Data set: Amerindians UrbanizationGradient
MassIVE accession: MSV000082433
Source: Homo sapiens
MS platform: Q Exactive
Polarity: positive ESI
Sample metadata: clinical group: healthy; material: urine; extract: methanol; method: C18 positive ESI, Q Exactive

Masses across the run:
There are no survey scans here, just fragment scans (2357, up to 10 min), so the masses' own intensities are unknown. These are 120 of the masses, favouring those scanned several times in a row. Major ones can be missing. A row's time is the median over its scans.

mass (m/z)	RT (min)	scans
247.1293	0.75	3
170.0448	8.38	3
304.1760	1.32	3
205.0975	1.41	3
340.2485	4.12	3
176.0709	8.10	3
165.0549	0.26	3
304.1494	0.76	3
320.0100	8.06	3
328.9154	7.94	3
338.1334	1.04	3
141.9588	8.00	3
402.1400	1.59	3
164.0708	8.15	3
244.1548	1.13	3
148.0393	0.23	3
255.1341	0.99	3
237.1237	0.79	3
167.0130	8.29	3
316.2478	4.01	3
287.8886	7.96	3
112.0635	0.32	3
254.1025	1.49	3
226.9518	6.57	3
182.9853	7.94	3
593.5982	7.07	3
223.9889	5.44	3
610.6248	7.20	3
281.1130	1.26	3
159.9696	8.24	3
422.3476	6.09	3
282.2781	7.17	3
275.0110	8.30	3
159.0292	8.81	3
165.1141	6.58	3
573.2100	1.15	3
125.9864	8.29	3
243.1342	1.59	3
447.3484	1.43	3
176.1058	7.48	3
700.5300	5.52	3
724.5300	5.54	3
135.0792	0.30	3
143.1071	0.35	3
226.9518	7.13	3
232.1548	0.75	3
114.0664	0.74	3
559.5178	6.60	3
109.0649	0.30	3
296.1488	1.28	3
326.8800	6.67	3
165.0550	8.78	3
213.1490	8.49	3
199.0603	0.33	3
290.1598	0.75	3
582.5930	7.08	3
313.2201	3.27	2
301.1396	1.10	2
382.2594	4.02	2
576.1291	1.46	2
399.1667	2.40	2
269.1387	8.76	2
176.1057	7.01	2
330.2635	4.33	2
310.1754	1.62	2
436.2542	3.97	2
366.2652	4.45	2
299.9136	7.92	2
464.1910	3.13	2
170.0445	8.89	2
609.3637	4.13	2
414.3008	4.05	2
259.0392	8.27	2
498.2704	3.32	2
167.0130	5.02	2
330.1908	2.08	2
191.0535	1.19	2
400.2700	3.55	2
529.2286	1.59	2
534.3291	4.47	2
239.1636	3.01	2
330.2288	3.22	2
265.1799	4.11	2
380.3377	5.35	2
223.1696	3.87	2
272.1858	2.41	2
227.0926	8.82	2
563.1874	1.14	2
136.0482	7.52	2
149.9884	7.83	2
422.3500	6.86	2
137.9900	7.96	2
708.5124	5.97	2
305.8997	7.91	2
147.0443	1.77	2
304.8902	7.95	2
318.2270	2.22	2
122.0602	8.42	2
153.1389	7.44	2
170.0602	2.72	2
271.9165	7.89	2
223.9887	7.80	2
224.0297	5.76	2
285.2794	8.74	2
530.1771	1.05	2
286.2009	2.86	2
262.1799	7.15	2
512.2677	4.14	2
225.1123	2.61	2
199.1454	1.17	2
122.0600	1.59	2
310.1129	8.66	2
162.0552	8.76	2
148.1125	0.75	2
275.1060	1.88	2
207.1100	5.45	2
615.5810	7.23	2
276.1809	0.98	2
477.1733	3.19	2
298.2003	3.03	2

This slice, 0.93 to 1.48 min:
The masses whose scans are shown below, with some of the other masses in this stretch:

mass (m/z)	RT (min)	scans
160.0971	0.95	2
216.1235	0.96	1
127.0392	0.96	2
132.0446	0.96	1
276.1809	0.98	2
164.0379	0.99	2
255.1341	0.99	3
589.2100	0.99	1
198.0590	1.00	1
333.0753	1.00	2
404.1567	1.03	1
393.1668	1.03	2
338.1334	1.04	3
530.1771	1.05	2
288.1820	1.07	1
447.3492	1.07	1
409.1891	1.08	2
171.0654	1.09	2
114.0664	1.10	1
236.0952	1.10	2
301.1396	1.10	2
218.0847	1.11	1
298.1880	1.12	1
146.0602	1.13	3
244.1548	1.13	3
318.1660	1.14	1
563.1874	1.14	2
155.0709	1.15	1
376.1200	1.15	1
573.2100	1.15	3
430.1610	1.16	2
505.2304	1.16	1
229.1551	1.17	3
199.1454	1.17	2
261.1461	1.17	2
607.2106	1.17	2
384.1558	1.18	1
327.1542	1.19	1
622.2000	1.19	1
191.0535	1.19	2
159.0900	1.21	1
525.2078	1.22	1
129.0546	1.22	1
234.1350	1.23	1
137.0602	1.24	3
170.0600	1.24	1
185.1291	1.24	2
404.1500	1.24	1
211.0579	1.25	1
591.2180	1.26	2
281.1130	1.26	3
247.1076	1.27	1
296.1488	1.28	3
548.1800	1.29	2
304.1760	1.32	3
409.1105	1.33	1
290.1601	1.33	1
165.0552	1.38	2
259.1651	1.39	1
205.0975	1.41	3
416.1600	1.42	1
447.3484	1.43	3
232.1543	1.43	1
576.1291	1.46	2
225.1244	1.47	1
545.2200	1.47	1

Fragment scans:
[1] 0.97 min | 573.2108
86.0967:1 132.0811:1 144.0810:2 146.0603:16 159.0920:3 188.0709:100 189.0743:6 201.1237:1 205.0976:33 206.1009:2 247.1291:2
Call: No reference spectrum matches. Tentative formulas, best first: C25H37N2O11S+ 0.40.

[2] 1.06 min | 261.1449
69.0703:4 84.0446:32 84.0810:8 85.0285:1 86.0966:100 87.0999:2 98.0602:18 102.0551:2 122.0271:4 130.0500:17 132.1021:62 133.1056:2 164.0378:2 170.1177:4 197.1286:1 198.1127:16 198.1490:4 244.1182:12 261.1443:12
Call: Putatively gamma-Glutamylleucine (C11H20N2O5, [M+H]+): CC(C)CC(N=C(O)CCC(N)C(=O)O)C(=O)O Stereochemistry is not determined.
Peak formulas, by exact mass: 261.1443 precursor; 244.1182 C11H18NO5+ (loss of NH3); 198.1127 C10H16NO3+ (loss of CH5NO2); 170.1177 C9H16NO2+ (loss of C2H5NO3); 132.1021 C6H14NO2+ (loss of C5H7NO3); 130.0500 C5H8NO3+ (loss of C6H13NO2); 102.0551 C4H8NO2+ (loss of C7H13NO3); 86.0966 C5H12N+ (loss of C6H9NO5); 84.0446 C4H6NO+ (loss of C7H15NO4)

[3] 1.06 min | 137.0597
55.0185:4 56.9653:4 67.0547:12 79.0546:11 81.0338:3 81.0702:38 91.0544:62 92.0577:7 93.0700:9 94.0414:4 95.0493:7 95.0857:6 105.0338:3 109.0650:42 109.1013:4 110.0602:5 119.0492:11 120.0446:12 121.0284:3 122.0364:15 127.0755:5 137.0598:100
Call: Ion formula C8H9O2+; adduct and structure open. (p = 1.00).
Peak formulas, by exact mass: 137.0598 precursor; 122.0364 C7H6O2+•; 121.0284 C7H5O2+ (loss of CH4); 119.0492 C8H7O+ (loss of H2O); 109.0650 C7H9O+ (loss of CO); 105.0338 C7H5O+ (loss of CH4O); 95.0493 C6H7O+ (loss of C2H2O); 93.0700 C7H9+ (loss of CO2); 91.0544 C7H7+ (loss of CH2O2); 81.0702 C6H9+ (loss of C2O2); 81.0338 C5H5O+ (loss of C3H4O); 79.0546 C6H7+ (loss of C2H2O2); 67.0547 C5H7+ (loss of C3H2O2); 55.0185 C3H3O+ (loss of C5H6O)

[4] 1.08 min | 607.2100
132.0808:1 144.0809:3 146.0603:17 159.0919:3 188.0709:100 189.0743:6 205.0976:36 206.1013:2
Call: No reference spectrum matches. Tentative formulas, best first: C23H35N4O15+ 0.25.

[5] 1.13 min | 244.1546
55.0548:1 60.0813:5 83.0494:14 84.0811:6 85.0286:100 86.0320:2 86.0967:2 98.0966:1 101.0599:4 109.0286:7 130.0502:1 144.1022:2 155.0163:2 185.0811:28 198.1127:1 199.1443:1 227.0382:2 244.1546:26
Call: Ion formula C12H22NO4+; adduct and structure open. (p = 1.00).
Peak formulas, by exact mass: 244.1546 precursor; 185.0811 C9H13O4+ (loss of C3H9N); 109.0286 C6H5O2+; 101.0599 C5H9O2+ (loss of C7H13NO2); 85.0286 C4H5O2+ (loss of C8H17NO2); 84.0811 C5H10N+ (loss of C7H12O4); 83.0494 C5H7O+ (loss of C7H15NO3); 60.0813 C3H10N+ (loss of C9H12O4)

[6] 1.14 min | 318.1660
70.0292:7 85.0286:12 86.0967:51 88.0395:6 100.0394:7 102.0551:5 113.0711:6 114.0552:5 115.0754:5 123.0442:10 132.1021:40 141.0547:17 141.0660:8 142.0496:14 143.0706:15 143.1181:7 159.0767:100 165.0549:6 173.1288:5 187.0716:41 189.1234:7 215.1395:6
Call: Ion C13H24N3O6+, likely [M+H]+ of C13H23N3O6; structure open. (p = 0.93).
Peak formulas, by exact mass: 215.1395 C10H19N2O3+ (loss of C3H5NO3); 189.1234 C8H17N2O3+ (loss of C5H7NO3); 187.0716 C7H11N2O4+ (loss of C6H13NO2); 173.1288 C8H17N2O2+ (loss of C5H7NO4); 165.0549 C9H9O3+; 159.0767 C6H11N2O3+ (loss of C7H13NO3); 143.1181 C7H15N2O+ (loss of C6H9NO5); 143.0706 C7H11O3+ (loss of C6H13N3O3); 142.0496 C6H8NO3+ (loss of C7H16N2O3); 141.0660 C6H9N2O2+ (loss of C7H15NO4); 141.0547 C7H9O3+ (loss of C6H15N3O3); 132.1021 C6H14NO2+ (loss of C7H10N2O4); 123.0442 C7H7O2+ (loss of C6H17N3O4); 115.0754 C6H11O2+; 114.0552 C5H8NO2+; 113.0711 C5H9N2O+; 102.0551 C4H8NO2+; 100.0394 C4H6NO2+; 88.0395 C3H6NO2+; 86.0967 C5H12N+; 85.0286 C4H5O2+; 70.0292 C3H4NO+

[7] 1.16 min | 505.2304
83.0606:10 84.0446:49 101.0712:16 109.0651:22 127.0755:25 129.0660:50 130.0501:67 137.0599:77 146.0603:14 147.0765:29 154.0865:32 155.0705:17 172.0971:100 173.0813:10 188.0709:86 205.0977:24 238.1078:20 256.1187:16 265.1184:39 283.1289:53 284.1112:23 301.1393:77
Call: Ion C24H33N4O8+, likely [M+H]+ of C24H32N4O8; structure open. (p = 0.96).
Peak formulas, by exact mass: 301.1393 C13H21N2O6+; 284.1112 C11H16N4O5+•; 283.1289 C13H19N2O5+; 265.1184 C13H17N2O4+; 256.1187 C12H18NO5+; 238.1078 C12H16NO4+; 205.0977 C11H13N2O2+; 188.0709 C11H10NO2+; 173.0813 C8H13O4+; 172.0971 C8H14NO3+; 155.0705 C8H11O3+; 154.0865 C8H12NO2+; 147.0765 C5H11N2O3+; 146.0603 C9H8NO+; 137.0599 C8H9O2+; 130.0501 C5H8NO3+; 129.0660 C5H9N2O2+; 127.0755 C7H11O2+; 109.0651 C7H9O+; 101.0712 C4H9N2O+; 84.0446 C4H6NO+; 83.0606 C4H7N2+

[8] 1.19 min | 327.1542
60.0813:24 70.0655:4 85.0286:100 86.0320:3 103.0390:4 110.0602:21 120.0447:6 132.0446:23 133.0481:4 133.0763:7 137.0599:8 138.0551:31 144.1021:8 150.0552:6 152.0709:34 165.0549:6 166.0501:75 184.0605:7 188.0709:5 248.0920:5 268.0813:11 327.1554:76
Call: Tentative composition C15H23N2O6+. (p = 0.75).
Peak formulas, by exact mass: 327.1554 precursor; 268.0813 C12H14NO6+ (loss of C3H9N); 248.0920 C13H14NO4+; 184.0605 C8H10NO4+ (loss of C7H13NO2); 166.0501 C8H8NO3+ (loss of C7H15NO3); 165.0549 C9H9O3+ (loss of C6H14N2O3); 152.0709 C8H10NO2+ (loss of C7H13NO4); 150.0552 C8H8NO2+ (loss of C7H15NO4); 144.1021 C7H14NO2+ (loss of C8H9NO4); 138.0551 C7H8NO2+ (loss of C8H15NO4); 137.0599 C8H9O2+ (loss of C7H14N2O4); 133.0763 C8H9N2+ (loss of C7H14O6); 132.0446 C8H6NO+ (loss of C7H17NO5); 120.0447 C7H6NO+; 110.0602 C6H8NO+; 85.0286 C4H5O2+; 60.0813 C3H10N+

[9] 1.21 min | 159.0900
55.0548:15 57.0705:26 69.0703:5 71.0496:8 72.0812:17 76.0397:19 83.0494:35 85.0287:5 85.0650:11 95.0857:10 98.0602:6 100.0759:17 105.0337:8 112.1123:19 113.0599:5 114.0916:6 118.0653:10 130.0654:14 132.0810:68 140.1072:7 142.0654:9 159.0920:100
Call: Ion C10H11N2+, likely [M+H]+ of C10H10N2; structure open.

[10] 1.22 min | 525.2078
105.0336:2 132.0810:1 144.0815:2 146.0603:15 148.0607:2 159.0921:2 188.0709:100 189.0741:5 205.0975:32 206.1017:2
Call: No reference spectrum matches. Tentative formulas, best first: C24H33N2O11+ 0.49.

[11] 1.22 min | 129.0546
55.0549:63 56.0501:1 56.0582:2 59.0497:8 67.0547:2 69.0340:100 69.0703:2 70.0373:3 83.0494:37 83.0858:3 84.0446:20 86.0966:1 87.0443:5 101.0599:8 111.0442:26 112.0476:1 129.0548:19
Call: Ion formula C6H9O3+; adduct and structure open. Possibly formed in the source. (p = 1.00).
Peak formulas, by exact mass: 129.0548 precursor; 111.0442 C6H7O2+ (loss of H2O); 101.0599 C5H9O2+ (loss of CO); 87.0443 C4H7O2+ (loss of C2H2O); 83.0494 C5H7O+ (loss of CH2O2); 69.0340 C4H5O+ (loss of C2H4O2); 59.0497 C3H7O+ (loss of C3H2O2); 55.0549 C4H7+ (loss of C2H2O3)

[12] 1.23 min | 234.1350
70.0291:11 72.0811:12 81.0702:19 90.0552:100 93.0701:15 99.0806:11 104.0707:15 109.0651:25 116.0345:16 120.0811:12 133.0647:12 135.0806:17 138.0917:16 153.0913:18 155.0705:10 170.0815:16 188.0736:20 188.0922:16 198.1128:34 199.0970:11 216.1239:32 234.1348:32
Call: Ion C10H20NO5+, likely [M+H]+ of C10H19NO5; structure open. (p = 0.93).
Candidates for C10H19NO5 [M+H]+, with the chance of each: 0.22 CC(O)C(C)(C)C(O)C(=O)NCCC(=O)O; 0.09 CC(C)(CCO)C(O)C(=O)NCCC(=O)O; 0.69 something else
Peak formulas, by exact mass: 234.1348 precursor; 216.1239 C10H18NO4+ (loss of H2O); 199.0970 C10H15O4+ (loss of H2O + NH3); 198.1128 C10H16NO3+ (loss of 2 H2O); 188.0922 C8H14NO4+ (loss of C2H6O); 170.0815 C8H12NO3+; 155.0705 C8H11O3+; 153.0913 C9H13O2+; 138.0917 C8H12NO+; 135.0806 C9H11O+; 133.0647 C9H9O+; 120.0811 C8H10N+; 116.0345 C4H6NO3+ (loss of C6H14O2); 109.0651 C7H9O+; 104.0707 C4H10NO2+ (loss of C6H10O3); 99.0806 C6H11O+ (loss of C4H9NO4); 93.0701 C7H9+; 90.0552 C3H8NO2+ (loss of C7H12O3); 81.0702 C6H9+ (loss of C4H11NO5); 72.0811 C4H10N+ (loss of C6H10O5); 70.0291 C3H4NO+ (loss of C7H16O4)

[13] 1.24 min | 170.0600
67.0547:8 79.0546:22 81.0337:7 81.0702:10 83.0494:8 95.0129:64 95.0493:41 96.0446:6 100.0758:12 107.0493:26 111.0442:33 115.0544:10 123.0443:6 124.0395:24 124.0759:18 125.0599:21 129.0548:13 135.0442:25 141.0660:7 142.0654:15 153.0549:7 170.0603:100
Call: Tentative composition C11H8NO+.

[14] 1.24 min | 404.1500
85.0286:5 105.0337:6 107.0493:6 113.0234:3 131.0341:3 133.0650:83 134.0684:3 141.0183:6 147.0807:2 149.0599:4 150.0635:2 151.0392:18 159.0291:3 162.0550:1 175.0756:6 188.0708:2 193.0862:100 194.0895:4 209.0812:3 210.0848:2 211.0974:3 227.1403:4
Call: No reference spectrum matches. No confident formula. Low-mass fragments fit 107.0493 C7H7O+, 85.0286 C4H5O2+.

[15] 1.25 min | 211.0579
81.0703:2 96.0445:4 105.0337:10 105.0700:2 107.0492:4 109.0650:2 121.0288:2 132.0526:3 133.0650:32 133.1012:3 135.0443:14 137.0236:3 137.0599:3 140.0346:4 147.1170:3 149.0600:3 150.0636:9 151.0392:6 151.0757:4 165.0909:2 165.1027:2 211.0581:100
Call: Tentative composition C8H12NaO5+.

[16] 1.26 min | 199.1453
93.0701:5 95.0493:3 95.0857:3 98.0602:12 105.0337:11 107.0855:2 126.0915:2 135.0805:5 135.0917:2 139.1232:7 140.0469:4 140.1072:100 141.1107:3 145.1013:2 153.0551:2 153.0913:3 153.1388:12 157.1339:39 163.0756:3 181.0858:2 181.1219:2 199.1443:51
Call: Ion C10H19N2O2+, likely [M+H]+ of C10H18N2O2; structure open. (p = 0.85).
Peak formulas, by exact mass: 199.1443 precursor; 157.1339 C8H17N2O+ (loss of C2H2O); 153.1388 C9H17N2+ (loss of CH2O2); 140.1072 C8H14NO+ (loss of C2H5NO); 139.1232 C8H15N2+ (loss of C2H4O2); 135.0805 C9H11O+; 105.0337 C7H5O+; 98.0602 C5H8NO+ (loss of C5H11NO); 93.0701 C7H9+ (loss of C3H10N2O2)

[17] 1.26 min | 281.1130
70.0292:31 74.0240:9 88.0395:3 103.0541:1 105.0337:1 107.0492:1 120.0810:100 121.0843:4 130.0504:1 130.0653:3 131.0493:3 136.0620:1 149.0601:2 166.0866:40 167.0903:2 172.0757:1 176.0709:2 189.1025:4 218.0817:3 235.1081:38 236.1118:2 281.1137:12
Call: Level 3: C13H16N2O5 | [M+H]+ | Asp-Phe or isomer | NC(CC(=O)O)C(O)=NC(Cc1ccccc1)C(=O)O.
Peak formulas, by exact mass: 281.1137 precursor; 235.1081 C12H15N2O3+ (loss of CH2O2); 172.0757 C11H10NO+ (loss of C2H7NO4); 166.0866 C9H12NO2+ (loss of C4H5NO3); 149.0601 C9H9O2+ (loss of C4H8N2O3); 131.0493 C9H7O+ (loss of C4H10N2O4); 130.0653 C9H8N+ (loss of C4H9NO5); 120.0810 C8H10N+ (loss of C5H7NO5); 103.0541 C8H7+ (loss of C5H10N2O5); 88.0395 C3H6NO2+ (loss of C10H11NO3); 70.0292 C3H4NO+

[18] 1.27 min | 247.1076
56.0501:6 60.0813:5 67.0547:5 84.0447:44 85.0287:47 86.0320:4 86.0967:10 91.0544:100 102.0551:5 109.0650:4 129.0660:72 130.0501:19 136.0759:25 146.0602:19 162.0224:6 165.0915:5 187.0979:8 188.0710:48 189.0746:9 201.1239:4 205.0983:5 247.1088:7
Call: Tentatively Antineoplaston A10, O=C1CCC(NC(=O)Cc2ccccc2)C(=O)N1 (C13H14N2O3, [M+H]+). (p = 0.53).
Candidates, with the chance of each: 0.53 Antineoplaston A10, O=C1CCC(NC(=O)Cc2ccccc2)C(=O)N1 as [M+H]+; 0.41 Phenylacetylglutamine, NC(=O)CCC(NC(=O)Cc1ccccc1)C(=O)O as [M+H-H2O]+; 0.06 something else
Peak formulas, by exact mass: 247.1088 precursor; 205.0983 C11H13N2O2+ (loss of C2H2O); 188.0710 C11H10NO2+ (loss of C2H5NO); 165.0915 C10H13O2+ (loss of C3H2N2O); 146.0602 C9H8NO+ (loss of C4H7NO2); 136.0759 C8H10NO+ (loss of C5H5NO2); 130.0501 C5H8NO3+ (loss of C8H7N); 129.0660 C5H9N2O2+ (loss of C8H6O); 102.0551 C4H8NO2+ (loss of C9H7NO); 91.0544 C7H7+ (loss of C6H8N2O3); 85.0287 C4H5O2+ (loss of C9H10N2O); 84.0447 C4H6NO+ (loss of C9H9NO2); 67.0547 C5H7+ (loss of C8H8N2O3); 60.0813 C3H10N+ (loss of C10H5NO3); 56.0501 C3H6N+ (loss of C10H9NO3)

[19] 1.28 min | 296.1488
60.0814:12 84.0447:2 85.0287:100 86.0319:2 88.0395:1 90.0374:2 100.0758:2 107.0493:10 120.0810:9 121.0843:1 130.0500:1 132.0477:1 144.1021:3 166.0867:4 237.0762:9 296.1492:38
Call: Ion formula C15H22NO5+; adduct and structure open. (p = 1.00).
Candidates for C15H21NO5 [M+H]+, with the chance of each: 0.28 4-hydroxyphenylacetoylcarnitine, C[N+](C)(C)CC(CC(=O)[O-])OC(=O)Cc1ccc(O)cc1; 0.03 C[N+](C)(C)CC(CC(=O)[O-])OC(=O)Cc1cccc(O)c1 (in silico); 0.69 something else
Peak formulas, by exact mass: 296.1492 precursor; 237.0762 C12H13O5+ (loss of C3H9N); 166.0867 C9H12NO2+ (loss of C6H10O3); 120.0810 C8H10N+ (loss of C7H12O5); 107.0493 C7H7O+ (loss of C8H15NO4); 85.0287 C4H5O2+; 60.0814 C3H10N+

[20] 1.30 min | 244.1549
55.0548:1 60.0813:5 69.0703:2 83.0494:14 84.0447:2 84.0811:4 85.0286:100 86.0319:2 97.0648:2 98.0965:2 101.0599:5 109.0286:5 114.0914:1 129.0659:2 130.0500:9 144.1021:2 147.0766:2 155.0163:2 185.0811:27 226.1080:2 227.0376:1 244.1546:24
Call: Ion formula C12H22NO4+; adduct and structure open. (p = 1.00). Likely class: Fatty Acyls.
Peak formulas, by exact mass: 244.1546 precursor; 185.0811 C9H13O4+ (loss of C3H9N); 130.0500 C5H8NO3+ (loss of C7H14O); 109.0286 C6H5O2+; 101.0599 C5H9O2+ (loss of C7H13NO2); 85.0286 C4H5O2+ (loss of C8H17NO2); 84.0811 C5H10N+ (loss of C7H12O4); 83.0494 C5H7O+ (loss of C7H15NO3); 60.0813 C3H10N+ (loss of C9H12O4)

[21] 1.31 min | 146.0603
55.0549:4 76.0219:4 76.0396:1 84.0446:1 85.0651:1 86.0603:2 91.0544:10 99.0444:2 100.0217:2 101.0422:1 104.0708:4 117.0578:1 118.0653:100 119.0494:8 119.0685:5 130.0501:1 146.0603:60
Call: Ion formula C9H8NO+; adduct and structure open. (p = 1.00).
Peak formulas, by exact mass: 146.0603 precursor; 119.0494 C8H7O+ (loss of HCN); 118.0653 C8H8N+ (loss of CO); 91.0544 C7H7+ (loss of C2HNO)

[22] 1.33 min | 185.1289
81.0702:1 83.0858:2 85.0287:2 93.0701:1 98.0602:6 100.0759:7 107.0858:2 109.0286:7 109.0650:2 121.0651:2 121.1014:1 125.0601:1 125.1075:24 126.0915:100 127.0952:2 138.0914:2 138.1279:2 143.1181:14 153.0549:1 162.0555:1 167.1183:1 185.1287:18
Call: Tentatively N-[3-(2-oxopyrrolidin-1-yl)propyl]acetamide, CC(=O)NCCCN1CCCC1=O (C9H16N2O2, [M+H]+). (p = 0.53).
Candidates for C9H16N2O2 [M+H]+, with the chance of each: 0.53 N-[3-(2-oxopyrrolidin-1-yl)propyl]acetamide, CC(=O)NCCCN1CCCC1=O; 0.47 something else
Peak formulas, by exact mass: 185.1287 precursor; 143.1181 C7H15N2O+ (loss of C2H2O); 126.0915 C7H12NO+ (loss of C2H5NO); 125.1075 C7H13N2+ (loss of C2H4O2); 100.0759 C5H10NO+ (loss of C4H7NO); 98.0602 C5H8NO+ (loss of C4H9NO)

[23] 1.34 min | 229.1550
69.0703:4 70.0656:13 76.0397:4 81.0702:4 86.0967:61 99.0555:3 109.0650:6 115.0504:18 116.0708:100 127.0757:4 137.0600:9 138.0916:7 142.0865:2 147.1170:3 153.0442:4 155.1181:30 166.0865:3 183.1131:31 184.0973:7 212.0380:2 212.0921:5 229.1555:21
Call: Ion C11H21N2O3+, likely [M+H]+ of C11H20N2O3; structure open. (p = 0.92).
Candidates for C11H20N2O3 [M+H]+, with the chance of each: 0.08 H-Ile-Pro-OH, CCC(C)C(N)C(=O)N1CCCC1C(=O)O; 0.06 Leucylproline, CC(C)CC(N)C(=O)N1CCCC1C(=O)O; 0.86 something else
Peak formulas, by exact mass: 229.1555 precursor; 184.0973 C9H14NO3+ (loss of C2H7N); 183.1131 C9H15N2O2+ (loss of C2H6O); 155.1181 C8H15N2O+ (loss of C3H6O2); 138.0916 C8H12NO+ (loss of C3H9NO2); 137.0600 C8H9O2+; 127.0757 C7H11O2+ (loss of C4H10N2O); 116.0708 C5H10NO2+ (loss of C6H11NO); 115.0504 C4H7N2O2+ (loss of C7H14O); 109.0650 C7H9O+ (loss of C4H12N2O2); 86.0967 C5H12N+ (loss of C6H9NO3); 81.0702 C6H9+ (loss of C5H12N2O3); 76.0397 C2H6NO2+ (loss of C9H15NO); 70.0656 C4H8N+ (loss of C7H13NO3)

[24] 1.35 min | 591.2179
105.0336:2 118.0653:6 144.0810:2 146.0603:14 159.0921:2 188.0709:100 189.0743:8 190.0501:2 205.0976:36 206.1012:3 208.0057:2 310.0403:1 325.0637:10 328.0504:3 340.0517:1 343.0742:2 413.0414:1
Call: Tentative composition C28H35N2O12+. (p = 0.54).
Peak formulas, by exact mass: 205.0976 C11H13N2O2+; 188.0709 C11H10NO2+; 146.0603 C9H8NO+; 118.0653 C8H8N+

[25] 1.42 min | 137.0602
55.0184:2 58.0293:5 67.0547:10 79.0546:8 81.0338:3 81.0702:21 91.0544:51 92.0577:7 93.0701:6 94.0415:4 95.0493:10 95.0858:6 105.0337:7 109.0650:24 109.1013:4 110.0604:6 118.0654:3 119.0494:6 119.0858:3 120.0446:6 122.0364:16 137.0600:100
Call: Ion C8H9O2+, likely [M+H]+ of C8H8O2; structure open. (p = 0.81).
Candidates for C8H8O2 [M+H]+, with the chance of each: 0.05 4-ethylcyclohexa-3,5-diene-1,2-dione, CCC1=CC(=O)C(=O)C=C1; 0.05 3-ethylcyclohexa-3,5-diene-1,2-dione, CCC1=CC=CC(=O)C1=O; 0.04 2,6-Dimethylbenzoquinone, CC1=CC(=O)C=C(C)C1=O; 0.86 something else
Peak formulas, by exact mass: 137.0600 precursor; 122.0364 C7H6O2+•; 119.0494 C8H7O+ (loss of H2O); 109.0650 C7H9O+ (loss of CO); 105.0337 C7H5O+ (loss of CH4O); 95.0493 C6H7O+ (loss of C2H2O); 93.0701 C7H9+ (loss of CO2); 91.0544 C7H7+ (loss of CH2O2); 81.0702 C6H9+ (loss of C2O2); 81.0338 C5H5O+ (loss of C3H4O); 79.0546 C6H7+ (loss of C2H2O2); 67.0547 C5H7+ (loss of C3H2O2)

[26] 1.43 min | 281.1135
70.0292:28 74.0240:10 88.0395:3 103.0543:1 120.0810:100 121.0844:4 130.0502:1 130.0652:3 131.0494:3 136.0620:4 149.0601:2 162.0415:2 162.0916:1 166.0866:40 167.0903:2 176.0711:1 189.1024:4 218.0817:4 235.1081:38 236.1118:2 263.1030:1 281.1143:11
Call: Ion formula C13H17N2O5+; adduct and structure open. (p = 1.00).
Peak formulas, by exact mass: 281.1143 precursor; 235.1081 C12H15N2O3+ (loss of CH2O2); 189.1024 C11H13N2O+ (loss of C2H4O4); 166.0866 C9H12NO2+ (loss of C4H5NO3); 120.0810 C8H10N+ (loss of C5H7NO5); 74.0240 C2H4NO2+; 70.0292 C3H4NO+

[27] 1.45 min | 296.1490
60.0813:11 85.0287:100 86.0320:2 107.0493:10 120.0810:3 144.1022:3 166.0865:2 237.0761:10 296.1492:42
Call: Ion formula C15H22NO5+; adduct and structure open. (p = 1.00). Likely class: Fatty Acyls.
Candidates for C15H21NO5 [M+H]+, with the chance of each: 0.28 4-hydroxyphenylacetoylcarnitine, C[N+](C)(C)CC(CC(=O)[O-])OC(=O)Cc1ccc(O)cc1; 0.03 C[N+](C)(C)CC(CC(=O)[O-])OC(=O)Cc1cccc(O)c1 (in silico); 0.69 something else
Peak formulas, by exact mass: 296.1492 precursor; 237.0761 C12H13O5+ (loss of C3H9N); 107.0493 C7H7O+ (loss of C8H15NO4); 85.0287 C4H5O2+; 60.0813 C3H10N+

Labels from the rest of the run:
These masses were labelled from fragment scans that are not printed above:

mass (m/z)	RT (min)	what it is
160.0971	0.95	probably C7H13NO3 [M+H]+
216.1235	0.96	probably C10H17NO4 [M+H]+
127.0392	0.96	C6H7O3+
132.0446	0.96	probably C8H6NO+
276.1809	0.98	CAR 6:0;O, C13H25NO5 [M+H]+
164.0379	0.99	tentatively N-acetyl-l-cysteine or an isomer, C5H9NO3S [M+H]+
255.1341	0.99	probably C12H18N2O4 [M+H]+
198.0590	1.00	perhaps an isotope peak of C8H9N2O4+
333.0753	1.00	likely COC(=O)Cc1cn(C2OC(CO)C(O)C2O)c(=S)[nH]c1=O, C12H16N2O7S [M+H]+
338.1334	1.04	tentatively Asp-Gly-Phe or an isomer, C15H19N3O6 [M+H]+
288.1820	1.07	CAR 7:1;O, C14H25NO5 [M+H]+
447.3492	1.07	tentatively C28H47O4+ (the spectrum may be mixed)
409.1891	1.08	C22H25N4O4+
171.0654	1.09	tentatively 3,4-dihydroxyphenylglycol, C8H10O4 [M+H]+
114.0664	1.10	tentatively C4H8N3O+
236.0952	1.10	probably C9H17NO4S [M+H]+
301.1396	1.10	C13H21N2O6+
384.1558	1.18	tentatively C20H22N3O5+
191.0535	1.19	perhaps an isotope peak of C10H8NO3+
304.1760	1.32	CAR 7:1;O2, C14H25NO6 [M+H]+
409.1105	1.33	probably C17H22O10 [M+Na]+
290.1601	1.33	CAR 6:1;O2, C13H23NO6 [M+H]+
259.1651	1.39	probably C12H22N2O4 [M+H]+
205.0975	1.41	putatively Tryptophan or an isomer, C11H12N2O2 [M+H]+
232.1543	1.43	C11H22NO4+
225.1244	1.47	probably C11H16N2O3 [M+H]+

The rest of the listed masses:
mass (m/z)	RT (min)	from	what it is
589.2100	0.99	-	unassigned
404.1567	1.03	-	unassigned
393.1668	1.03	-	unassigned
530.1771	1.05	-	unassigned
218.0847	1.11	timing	probably [M+H-H2O]+ of the molecule that gives 236.0952 (C9H17NO4S)
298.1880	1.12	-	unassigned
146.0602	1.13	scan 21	C9H8NO+
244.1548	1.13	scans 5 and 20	C12H22NO4+
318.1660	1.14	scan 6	probably C13H23N3O6 [M+H]+
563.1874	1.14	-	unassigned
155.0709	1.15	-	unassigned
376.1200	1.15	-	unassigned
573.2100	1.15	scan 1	unassigned
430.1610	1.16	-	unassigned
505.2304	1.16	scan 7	probably C24H32N4O8 [M+H]+
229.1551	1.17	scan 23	probably C11H20N2O3 [M+H]+
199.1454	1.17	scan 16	probably C10H18N2O2 [M+H]+
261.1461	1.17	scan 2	putatively gamma-Glutamylleucine or an isomer, C11H20N2O5 [M+H]+
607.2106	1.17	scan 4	unassigned
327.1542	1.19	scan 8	tentatively C15H23N2O6+
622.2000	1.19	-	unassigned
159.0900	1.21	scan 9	probably C10H10N2 [M+H]+
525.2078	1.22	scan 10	unassigned
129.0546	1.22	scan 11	C6H9O3+
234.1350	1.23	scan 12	probably C10H19NO5 [M+H]+
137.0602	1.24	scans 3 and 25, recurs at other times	probably C8H8O2 [M+H]+ (perhaps background, or a peak's tail)
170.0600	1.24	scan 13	tentatively C11H8NO+
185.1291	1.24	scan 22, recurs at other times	tentatively N-[3-(2-oxopyrrolidin-1-yl)propyl]acetamide, C9H16N2O2 [M+H]+ (perhaps background, or a peak's tail)
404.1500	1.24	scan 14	unassigned
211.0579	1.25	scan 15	tentatively C8H12NaO5+
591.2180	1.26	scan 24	tentatively C28H35N2O12+
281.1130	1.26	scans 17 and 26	tentatively Asp-Phe or an isomer, C13H16N2O5 [M+H]+
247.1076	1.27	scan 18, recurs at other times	tentatively Antineoplaston A10, C13H14N2O3 [M+H]+ (perhaps background, or a peak's tail)
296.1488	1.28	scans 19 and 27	C15H22NO5+
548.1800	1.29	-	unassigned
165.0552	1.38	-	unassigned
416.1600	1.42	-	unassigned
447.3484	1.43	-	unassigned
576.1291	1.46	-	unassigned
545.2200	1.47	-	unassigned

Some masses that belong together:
- At 1.10 min, 2 masses probably come from one molecule, C9H17NO4S: 236.0952 [M+H]+ and 218.0847 [M+H-H2O]+.